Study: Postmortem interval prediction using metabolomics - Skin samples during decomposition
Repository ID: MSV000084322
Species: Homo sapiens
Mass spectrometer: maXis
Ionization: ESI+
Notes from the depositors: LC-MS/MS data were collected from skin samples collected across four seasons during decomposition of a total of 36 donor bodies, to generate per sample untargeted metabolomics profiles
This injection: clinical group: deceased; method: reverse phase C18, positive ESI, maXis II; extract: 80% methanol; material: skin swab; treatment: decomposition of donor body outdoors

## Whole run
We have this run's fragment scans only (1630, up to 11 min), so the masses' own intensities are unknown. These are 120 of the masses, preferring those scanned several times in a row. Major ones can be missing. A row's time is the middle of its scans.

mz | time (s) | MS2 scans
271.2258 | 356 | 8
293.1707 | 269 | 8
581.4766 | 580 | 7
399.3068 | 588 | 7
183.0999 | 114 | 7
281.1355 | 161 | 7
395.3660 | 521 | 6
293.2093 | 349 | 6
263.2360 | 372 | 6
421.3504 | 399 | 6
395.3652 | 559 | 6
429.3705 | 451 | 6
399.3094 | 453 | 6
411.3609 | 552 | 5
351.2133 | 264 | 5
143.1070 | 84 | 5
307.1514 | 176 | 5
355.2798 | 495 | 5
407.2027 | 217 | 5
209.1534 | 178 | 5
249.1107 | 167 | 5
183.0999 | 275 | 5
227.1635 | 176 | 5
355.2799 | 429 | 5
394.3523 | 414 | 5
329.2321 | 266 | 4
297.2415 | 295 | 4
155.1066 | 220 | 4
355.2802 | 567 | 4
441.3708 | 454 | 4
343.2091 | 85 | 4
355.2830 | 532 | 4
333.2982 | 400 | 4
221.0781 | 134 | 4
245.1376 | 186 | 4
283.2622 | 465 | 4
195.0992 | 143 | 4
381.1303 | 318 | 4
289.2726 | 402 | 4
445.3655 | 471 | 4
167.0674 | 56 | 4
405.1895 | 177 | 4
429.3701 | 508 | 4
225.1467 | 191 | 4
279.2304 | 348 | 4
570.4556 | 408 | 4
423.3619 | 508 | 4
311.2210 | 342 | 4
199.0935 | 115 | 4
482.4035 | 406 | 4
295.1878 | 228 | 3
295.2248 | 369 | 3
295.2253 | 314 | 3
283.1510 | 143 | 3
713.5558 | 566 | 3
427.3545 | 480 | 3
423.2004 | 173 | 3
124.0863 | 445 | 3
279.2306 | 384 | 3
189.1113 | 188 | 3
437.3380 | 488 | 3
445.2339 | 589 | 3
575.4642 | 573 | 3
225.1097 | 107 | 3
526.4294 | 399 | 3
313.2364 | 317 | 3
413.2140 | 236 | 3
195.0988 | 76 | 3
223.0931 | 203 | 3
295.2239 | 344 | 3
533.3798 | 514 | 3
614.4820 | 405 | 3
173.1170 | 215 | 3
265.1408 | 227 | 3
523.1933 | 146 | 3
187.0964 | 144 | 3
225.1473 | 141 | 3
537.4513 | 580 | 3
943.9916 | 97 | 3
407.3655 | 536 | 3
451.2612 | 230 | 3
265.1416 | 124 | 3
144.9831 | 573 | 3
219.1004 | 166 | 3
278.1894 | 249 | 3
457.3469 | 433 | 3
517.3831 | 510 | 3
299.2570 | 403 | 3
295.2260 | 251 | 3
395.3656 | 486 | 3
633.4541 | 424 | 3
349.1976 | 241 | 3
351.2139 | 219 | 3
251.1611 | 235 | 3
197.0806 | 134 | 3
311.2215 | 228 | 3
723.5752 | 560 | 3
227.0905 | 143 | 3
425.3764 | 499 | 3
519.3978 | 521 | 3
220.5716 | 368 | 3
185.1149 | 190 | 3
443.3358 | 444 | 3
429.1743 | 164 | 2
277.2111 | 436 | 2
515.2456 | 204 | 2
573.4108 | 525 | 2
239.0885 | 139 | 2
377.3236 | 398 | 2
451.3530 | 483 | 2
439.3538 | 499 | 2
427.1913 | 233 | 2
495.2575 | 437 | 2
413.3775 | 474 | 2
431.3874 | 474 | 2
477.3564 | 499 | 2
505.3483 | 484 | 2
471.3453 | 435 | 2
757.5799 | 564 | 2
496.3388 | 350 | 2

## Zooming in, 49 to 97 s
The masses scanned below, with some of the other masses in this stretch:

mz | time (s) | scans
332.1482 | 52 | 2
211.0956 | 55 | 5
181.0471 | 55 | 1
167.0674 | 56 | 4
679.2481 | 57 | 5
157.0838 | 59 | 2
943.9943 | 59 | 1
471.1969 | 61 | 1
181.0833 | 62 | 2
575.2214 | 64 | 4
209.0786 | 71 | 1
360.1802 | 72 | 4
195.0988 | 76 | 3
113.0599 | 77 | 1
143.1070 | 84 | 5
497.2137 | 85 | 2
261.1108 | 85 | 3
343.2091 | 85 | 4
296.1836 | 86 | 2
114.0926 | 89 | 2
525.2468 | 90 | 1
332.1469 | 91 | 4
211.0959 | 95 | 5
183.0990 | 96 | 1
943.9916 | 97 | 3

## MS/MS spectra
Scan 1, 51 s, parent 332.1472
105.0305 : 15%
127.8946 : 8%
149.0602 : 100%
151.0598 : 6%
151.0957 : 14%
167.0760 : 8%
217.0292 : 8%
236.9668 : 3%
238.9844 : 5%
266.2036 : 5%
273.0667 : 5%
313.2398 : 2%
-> Ion formula C18H22NO5+; adduct and structure open. This scan alone may not settle the call.
Peaks: 151.0957 C6H15O4+ | 151.0598 C5H11O5+ | 149.0602 C9H9O2+

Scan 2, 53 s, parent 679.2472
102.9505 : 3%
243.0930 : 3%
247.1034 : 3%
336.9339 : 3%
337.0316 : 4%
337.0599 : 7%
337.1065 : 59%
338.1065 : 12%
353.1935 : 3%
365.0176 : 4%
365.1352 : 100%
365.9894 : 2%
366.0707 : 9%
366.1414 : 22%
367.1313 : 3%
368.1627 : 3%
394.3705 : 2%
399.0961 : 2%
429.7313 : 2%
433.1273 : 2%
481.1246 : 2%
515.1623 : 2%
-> Ranked ion formulas (unconfirmed): C33H40N2NaO12+, score 0.11.

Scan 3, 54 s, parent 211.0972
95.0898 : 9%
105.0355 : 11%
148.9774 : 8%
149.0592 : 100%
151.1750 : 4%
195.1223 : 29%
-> [M+H]+ of C11H14O4, probably 2-(2-Hydroxyethoxy)ethyl benzoate, O=C(OCCOCCO)c1ccccc1. Likely class: Benzene and substituted derivatives. This scan alone may not settle the call.
Peaks: 149.0592 C9H9O2+ (piece *CCOC(=O)c1ccccc1)
Possible structures for C11H14O4 [M+H]+ (probability): 0.74 2-(2-Hydroxyethoxy)ethyl benzoate, O=C(OCCOCCO)c1ccccc1 | 0.26 none of these

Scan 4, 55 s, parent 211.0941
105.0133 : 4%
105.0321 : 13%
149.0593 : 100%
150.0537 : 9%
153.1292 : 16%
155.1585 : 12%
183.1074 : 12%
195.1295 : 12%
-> Tentatively 2-(2-Hydroxyethoxy)ethyl benzoate, O=C(OCCOCCO)c1ccccc1 (C11H14O4, [M+H]+).
Peaks: 149.0593 C9H9O2+ | 105.0321 C7H5O+
Possible structures for C11H14O4 [M+H]+ (probability): 0.53 2-(2-Hydroxyethoxy)ethyl benzoate, O=C(OCCOCCO)c1ccccc1 | 0.47 none of these

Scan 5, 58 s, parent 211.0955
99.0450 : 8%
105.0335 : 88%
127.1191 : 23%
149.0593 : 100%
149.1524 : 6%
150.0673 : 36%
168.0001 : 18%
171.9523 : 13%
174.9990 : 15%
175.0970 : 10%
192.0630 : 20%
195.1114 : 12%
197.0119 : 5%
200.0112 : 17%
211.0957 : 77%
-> [M+H]+ of C11H14O4, probably 2-(2-Hydroxyethoxy)ethyl benzoate, O=C(OCCOCCO)c1ccccc1. Likely class: Benzene and substituted derivatives. This scan alone may not settle the call.
Peaks: 211.0957 C11H15O4+ (precursor) | 149.0593 C9H9O2+ (piece *CCOC(=O)c1ccccc1) | 105.0335 C7H5O+ benzoyl | 99.0450 C5H7O2+
Possible structures for C11H14O4 [M+H]+ (probability): 0.74 2-(2-Hydroxyethoxy)ethyl benzoate, O=C(OCCOCCO)c1ccccc1 | 0.26 none of these

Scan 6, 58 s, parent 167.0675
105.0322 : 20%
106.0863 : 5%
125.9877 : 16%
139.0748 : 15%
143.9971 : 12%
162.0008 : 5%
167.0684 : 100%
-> Tentative composition C5H7N6O+. This scan alone may not settle the call.

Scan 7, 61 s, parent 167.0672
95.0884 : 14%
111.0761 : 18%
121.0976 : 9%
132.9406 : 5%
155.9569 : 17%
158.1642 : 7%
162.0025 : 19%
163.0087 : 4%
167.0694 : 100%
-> Tentative composition C5H7N6O+. This scan alone may not settle the call.

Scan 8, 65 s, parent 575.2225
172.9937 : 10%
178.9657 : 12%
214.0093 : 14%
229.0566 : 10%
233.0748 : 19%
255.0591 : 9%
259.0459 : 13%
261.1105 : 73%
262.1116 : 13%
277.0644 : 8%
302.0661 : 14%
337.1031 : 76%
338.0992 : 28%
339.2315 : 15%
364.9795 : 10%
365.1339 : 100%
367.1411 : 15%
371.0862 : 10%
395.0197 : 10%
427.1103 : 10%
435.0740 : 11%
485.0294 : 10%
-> Ion C31H36NaO9+, likely [M+Na]+ of C31H36O9; structure open. This scan alone may not settle the call.
Peaks: 371.0862 C21H16NaO5+ | 365.1339 C20H22NaO5+ | 337.1031 C18H18NaO5+ | 259.0459 C10H11O8+ | 229.0566 C6H13O9+

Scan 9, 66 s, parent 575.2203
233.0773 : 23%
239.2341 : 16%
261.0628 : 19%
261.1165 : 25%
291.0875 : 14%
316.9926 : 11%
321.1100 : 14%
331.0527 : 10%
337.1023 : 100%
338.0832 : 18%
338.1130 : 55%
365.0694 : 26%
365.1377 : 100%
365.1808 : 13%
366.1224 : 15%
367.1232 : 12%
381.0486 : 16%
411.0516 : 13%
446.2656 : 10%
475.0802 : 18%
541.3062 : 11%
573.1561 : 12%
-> Ion C31H36NaO9+, likely [M+Na]+ of C31H36O9; structure open. This scan alone may not settle the call.
Peaks: 365.0694 C20H13O7+ | 337.1023 C18H18NaO5+ | 291.0875 C15H15O6+ | 261.0628 C10H13O8+ | 233.0773 C11H14NaO4+

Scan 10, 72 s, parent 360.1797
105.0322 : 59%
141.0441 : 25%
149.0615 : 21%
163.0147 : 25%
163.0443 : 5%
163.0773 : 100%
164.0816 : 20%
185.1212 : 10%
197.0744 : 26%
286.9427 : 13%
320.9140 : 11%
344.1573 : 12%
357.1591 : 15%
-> Tentative composition C20H26NO5+. Some main peaks are unassigned, so the spectrum may be mixed.

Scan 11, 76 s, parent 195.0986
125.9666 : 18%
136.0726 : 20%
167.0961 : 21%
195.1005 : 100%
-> Tentative composition C9H16NaO3+. This scan alone may not settle the call.

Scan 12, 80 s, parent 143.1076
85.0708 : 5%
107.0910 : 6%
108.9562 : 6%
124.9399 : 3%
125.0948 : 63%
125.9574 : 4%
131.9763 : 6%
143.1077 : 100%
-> Ion C8H15O2+, likely [M+H]+ of C8H14O2; structure open. This scan alone may not settle the call.
Peaks: 143.1077 C8H15O2+ (precursor) | 125.0948 C8H13O+
Possible structures for C8H14O2 [M+H]+ (probability): 0.19 CCCC1CCCC(=O)O1 | 0.07 gamma-Octanolactone, CCCCC1CCC(=O)O1 | 0.74 none of these

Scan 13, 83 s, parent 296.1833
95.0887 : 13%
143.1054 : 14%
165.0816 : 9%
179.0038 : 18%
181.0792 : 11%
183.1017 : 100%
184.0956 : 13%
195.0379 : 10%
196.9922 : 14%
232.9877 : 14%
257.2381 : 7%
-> Ranked ion formulas (unconfirmed): C16H26NO4+, score 0.20.

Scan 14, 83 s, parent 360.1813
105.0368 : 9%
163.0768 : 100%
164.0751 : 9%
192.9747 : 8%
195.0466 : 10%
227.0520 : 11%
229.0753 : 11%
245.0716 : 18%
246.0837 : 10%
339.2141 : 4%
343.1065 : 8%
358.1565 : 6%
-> Likely Di(propylene glycol) dibenzoate, CC(COCC(C)OC(=O)c1ccccc1)OC(=O)c1ccccc1 or a close isomer (C20H22O5, [M+NH4]+). Likely class: Benzene and substituted derivatives. This scan alone may not settle the call.
Peaks: 163.0768 C10H11O2+
Possible structures for C20H22O5 [M+NH4]+ (probability): 0.46 Di(propylene glycol) dibenzoate, CC(COCC(C)OC(=O)c1ccccc1)OC(=O)c1ccccc1 | 0.19 2-(2-benzoyloxypropoxy)propyl benzoate, CC(COC(=O)c1ccccc1)OCC(C)OC(=O)c1ccccc1 | 0.09 2-(1-benzoyloxypropan-2-yloxy)propyl benzoate, CC(COC(=O)c1ccccc1)OC(C)COC(=O)c1ccccc1 | 0.08 3-(3-benzoyloxypropoxy)propyl benzoate, O=C(OCCCOCCCOC(=O)c1ccccc1)c1ccccc1 | 0.18 none of these

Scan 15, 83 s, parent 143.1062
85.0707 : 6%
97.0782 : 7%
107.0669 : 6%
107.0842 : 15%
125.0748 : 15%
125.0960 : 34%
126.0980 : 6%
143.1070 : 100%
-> Ion C8H15O2+, likely [M+H]+ of C8H14O2; structure open. This scan alone may not settle the call.
Peaks: 143.1070 C8H15O2+ (precursor) | 125.0960 C8H13O+ | 107.0842 C8H11+
Possible structures for C8H14O2 [M+H]+ (probability): 0.38 gamma-Octanolactone, CCCCC1CCC(=O)O1 | 0.10 5,5-dimethyloxepan-2-one, CC1(C)CCOC(=O)CC1 | 0.04 2-hydroxy-2,5,5-trimethylcyclopentan-1-one, CC1(C)CCC(C)(O)C1=O | 0.48 none of these

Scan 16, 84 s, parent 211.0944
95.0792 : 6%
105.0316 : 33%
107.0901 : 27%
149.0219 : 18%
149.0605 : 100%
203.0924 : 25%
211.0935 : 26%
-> [M+H]+ of C11H14O4, probably 2-(2-Hydroxyethoxy)ethyl benzoate, O=C(OCCOCCO)c1ccccc1. Likely class: Benzene and substituted derivatives. This scan alone may not settle the call.
Peaks: 149.0605 C9H9O2+ (piece *CCOC(=O)c1ccccc1) | 149.0219 C8H5O3+
Possible structures for C11H14O4 [M+H]+ (probability): 0.71 2-(2-Hydroxyethoxy)ethyl benzoate, O=C(OCCOCCO)c1ccccc1 | 0.29 none of these

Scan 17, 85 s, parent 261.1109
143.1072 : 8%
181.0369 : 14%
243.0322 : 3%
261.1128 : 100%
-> Ion formula C13H18NaO4+; adduct and structure open. This ion alone may not settle the call.

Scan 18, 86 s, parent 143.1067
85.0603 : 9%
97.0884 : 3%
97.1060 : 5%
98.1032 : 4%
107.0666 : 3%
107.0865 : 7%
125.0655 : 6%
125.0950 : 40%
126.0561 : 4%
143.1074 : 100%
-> Ion C8H15O2+, likely [M+H]+ of C8H14O2; structure open. This scan alone may not settle the call.
Peaks: 143.1074 C8H15O2+ (precursor) | 125.0950 C8H13O+ | 107.0865 C8H11+
Possible structures for C8H14O2 [M+H]+ (probability): 0.21 gamma-Octanolactone, CCCCC1CCC(=O)O1 | 0.05 5-hydroxy-3-methylhept-6-en-2-one, C=CC(O)CC(C)C(C)=O | 0.05 5-ethenyl-6-methyloxan-2-ol, C=CC1CCC(O)OC1C | 0.69 none of these

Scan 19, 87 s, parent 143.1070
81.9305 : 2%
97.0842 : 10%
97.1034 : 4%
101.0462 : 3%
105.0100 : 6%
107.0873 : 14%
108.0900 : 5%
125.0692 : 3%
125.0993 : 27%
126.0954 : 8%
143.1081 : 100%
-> Ion formula C8H15O2+; adduct and structure open. This scan alone may not settle the call.

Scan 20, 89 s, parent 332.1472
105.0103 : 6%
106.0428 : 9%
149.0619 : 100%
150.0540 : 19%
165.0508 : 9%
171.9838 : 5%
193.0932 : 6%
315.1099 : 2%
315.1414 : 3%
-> Ion formula C18H22NO5+; adduct and structure open. This scan alone may not settle the call. Some main peaks are unassigned, so the spectrum may be mixed.

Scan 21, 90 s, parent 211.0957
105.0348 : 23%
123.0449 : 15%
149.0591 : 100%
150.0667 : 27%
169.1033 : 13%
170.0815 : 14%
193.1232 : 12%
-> [M+H]+ of C11H14O4; a weak lead is 2-(2-Hydroxyethoxy)ethyl benzoate, O=C(OCCOCCO)c1ccccc1 or something close to it. Likely class: Benzene and substituted derivatives.
Peaks: 149.0591 C9H9O2+ | 123.0449 C7H7O2+ | 105.0348 C7H5O+
Possible structures for C11H14O4 [M+H]+ (probability): 0.48 2-(2-Hydroxyethoxy)ethyl benzoate, O=C(OCCOCCO)c1ccccc1 | 0.52 none of these

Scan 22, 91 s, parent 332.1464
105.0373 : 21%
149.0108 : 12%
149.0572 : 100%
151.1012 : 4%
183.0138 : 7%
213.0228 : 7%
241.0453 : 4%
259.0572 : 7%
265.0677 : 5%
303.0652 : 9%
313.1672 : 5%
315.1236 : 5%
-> Ion formula C18H22NO5+; adduct and structure open. This scan alone may not settle the call. Some main peaks are unassigned, so the spectrum may be mixed.

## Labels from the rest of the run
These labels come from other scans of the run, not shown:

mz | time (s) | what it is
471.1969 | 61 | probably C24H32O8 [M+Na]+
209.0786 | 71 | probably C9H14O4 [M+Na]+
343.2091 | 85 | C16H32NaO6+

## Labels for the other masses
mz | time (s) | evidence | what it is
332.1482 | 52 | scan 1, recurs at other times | probably C18H22NO5+ (perhaps background, or a peak's tail)
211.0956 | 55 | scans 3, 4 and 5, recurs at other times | likely 2-(2-Hydroxyethoxy)ethyl benzoate, C11H14O4 [M+H]+, usually a lab contaminant (perhaps background, or a peak's tail)
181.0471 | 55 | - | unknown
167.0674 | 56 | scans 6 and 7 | tentatively C5H7N6O+
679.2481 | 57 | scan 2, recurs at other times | unknown (perhaps background, or a peak's tail)
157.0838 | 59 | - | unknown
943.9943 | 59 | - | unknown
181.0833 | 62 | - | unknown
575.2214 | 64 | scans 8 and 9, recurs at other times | probably C31H36O9 [M+Na]+ (perhaps background, or a peak's tail)
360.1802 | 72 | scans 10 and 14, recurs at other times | likely Di(propylene glycol) dibenzoate or an isomer, C20H22O5 [M+NH4]+, usually a lab contaminant (perhaps background, or a peak's tail)
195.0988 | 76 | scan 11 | tentatively C9H16NaO3+
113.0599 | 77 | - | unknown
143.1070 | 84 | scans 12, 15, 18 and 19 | probably C8H14O2 [M+H]+
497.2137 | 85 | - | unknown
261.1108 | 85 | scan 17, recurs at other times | probably C13H18NaO4+ (perhaps background, or a peak's tail)
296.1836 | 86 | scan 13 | unknown
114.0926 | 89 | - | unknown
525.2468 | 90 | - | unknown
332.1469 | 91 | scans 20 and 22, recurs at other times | probably C18H22NO5+ (the spectrum may be mixed) (perhaps background, or a peak's tail)
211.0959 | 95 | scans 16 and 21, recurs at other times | likely 2-(2-Hydroxyethoxy)ethyl benzoate, C11H14O4 [M+H]+, usually a lab contaminant (perhaps background, or a peak's tail)
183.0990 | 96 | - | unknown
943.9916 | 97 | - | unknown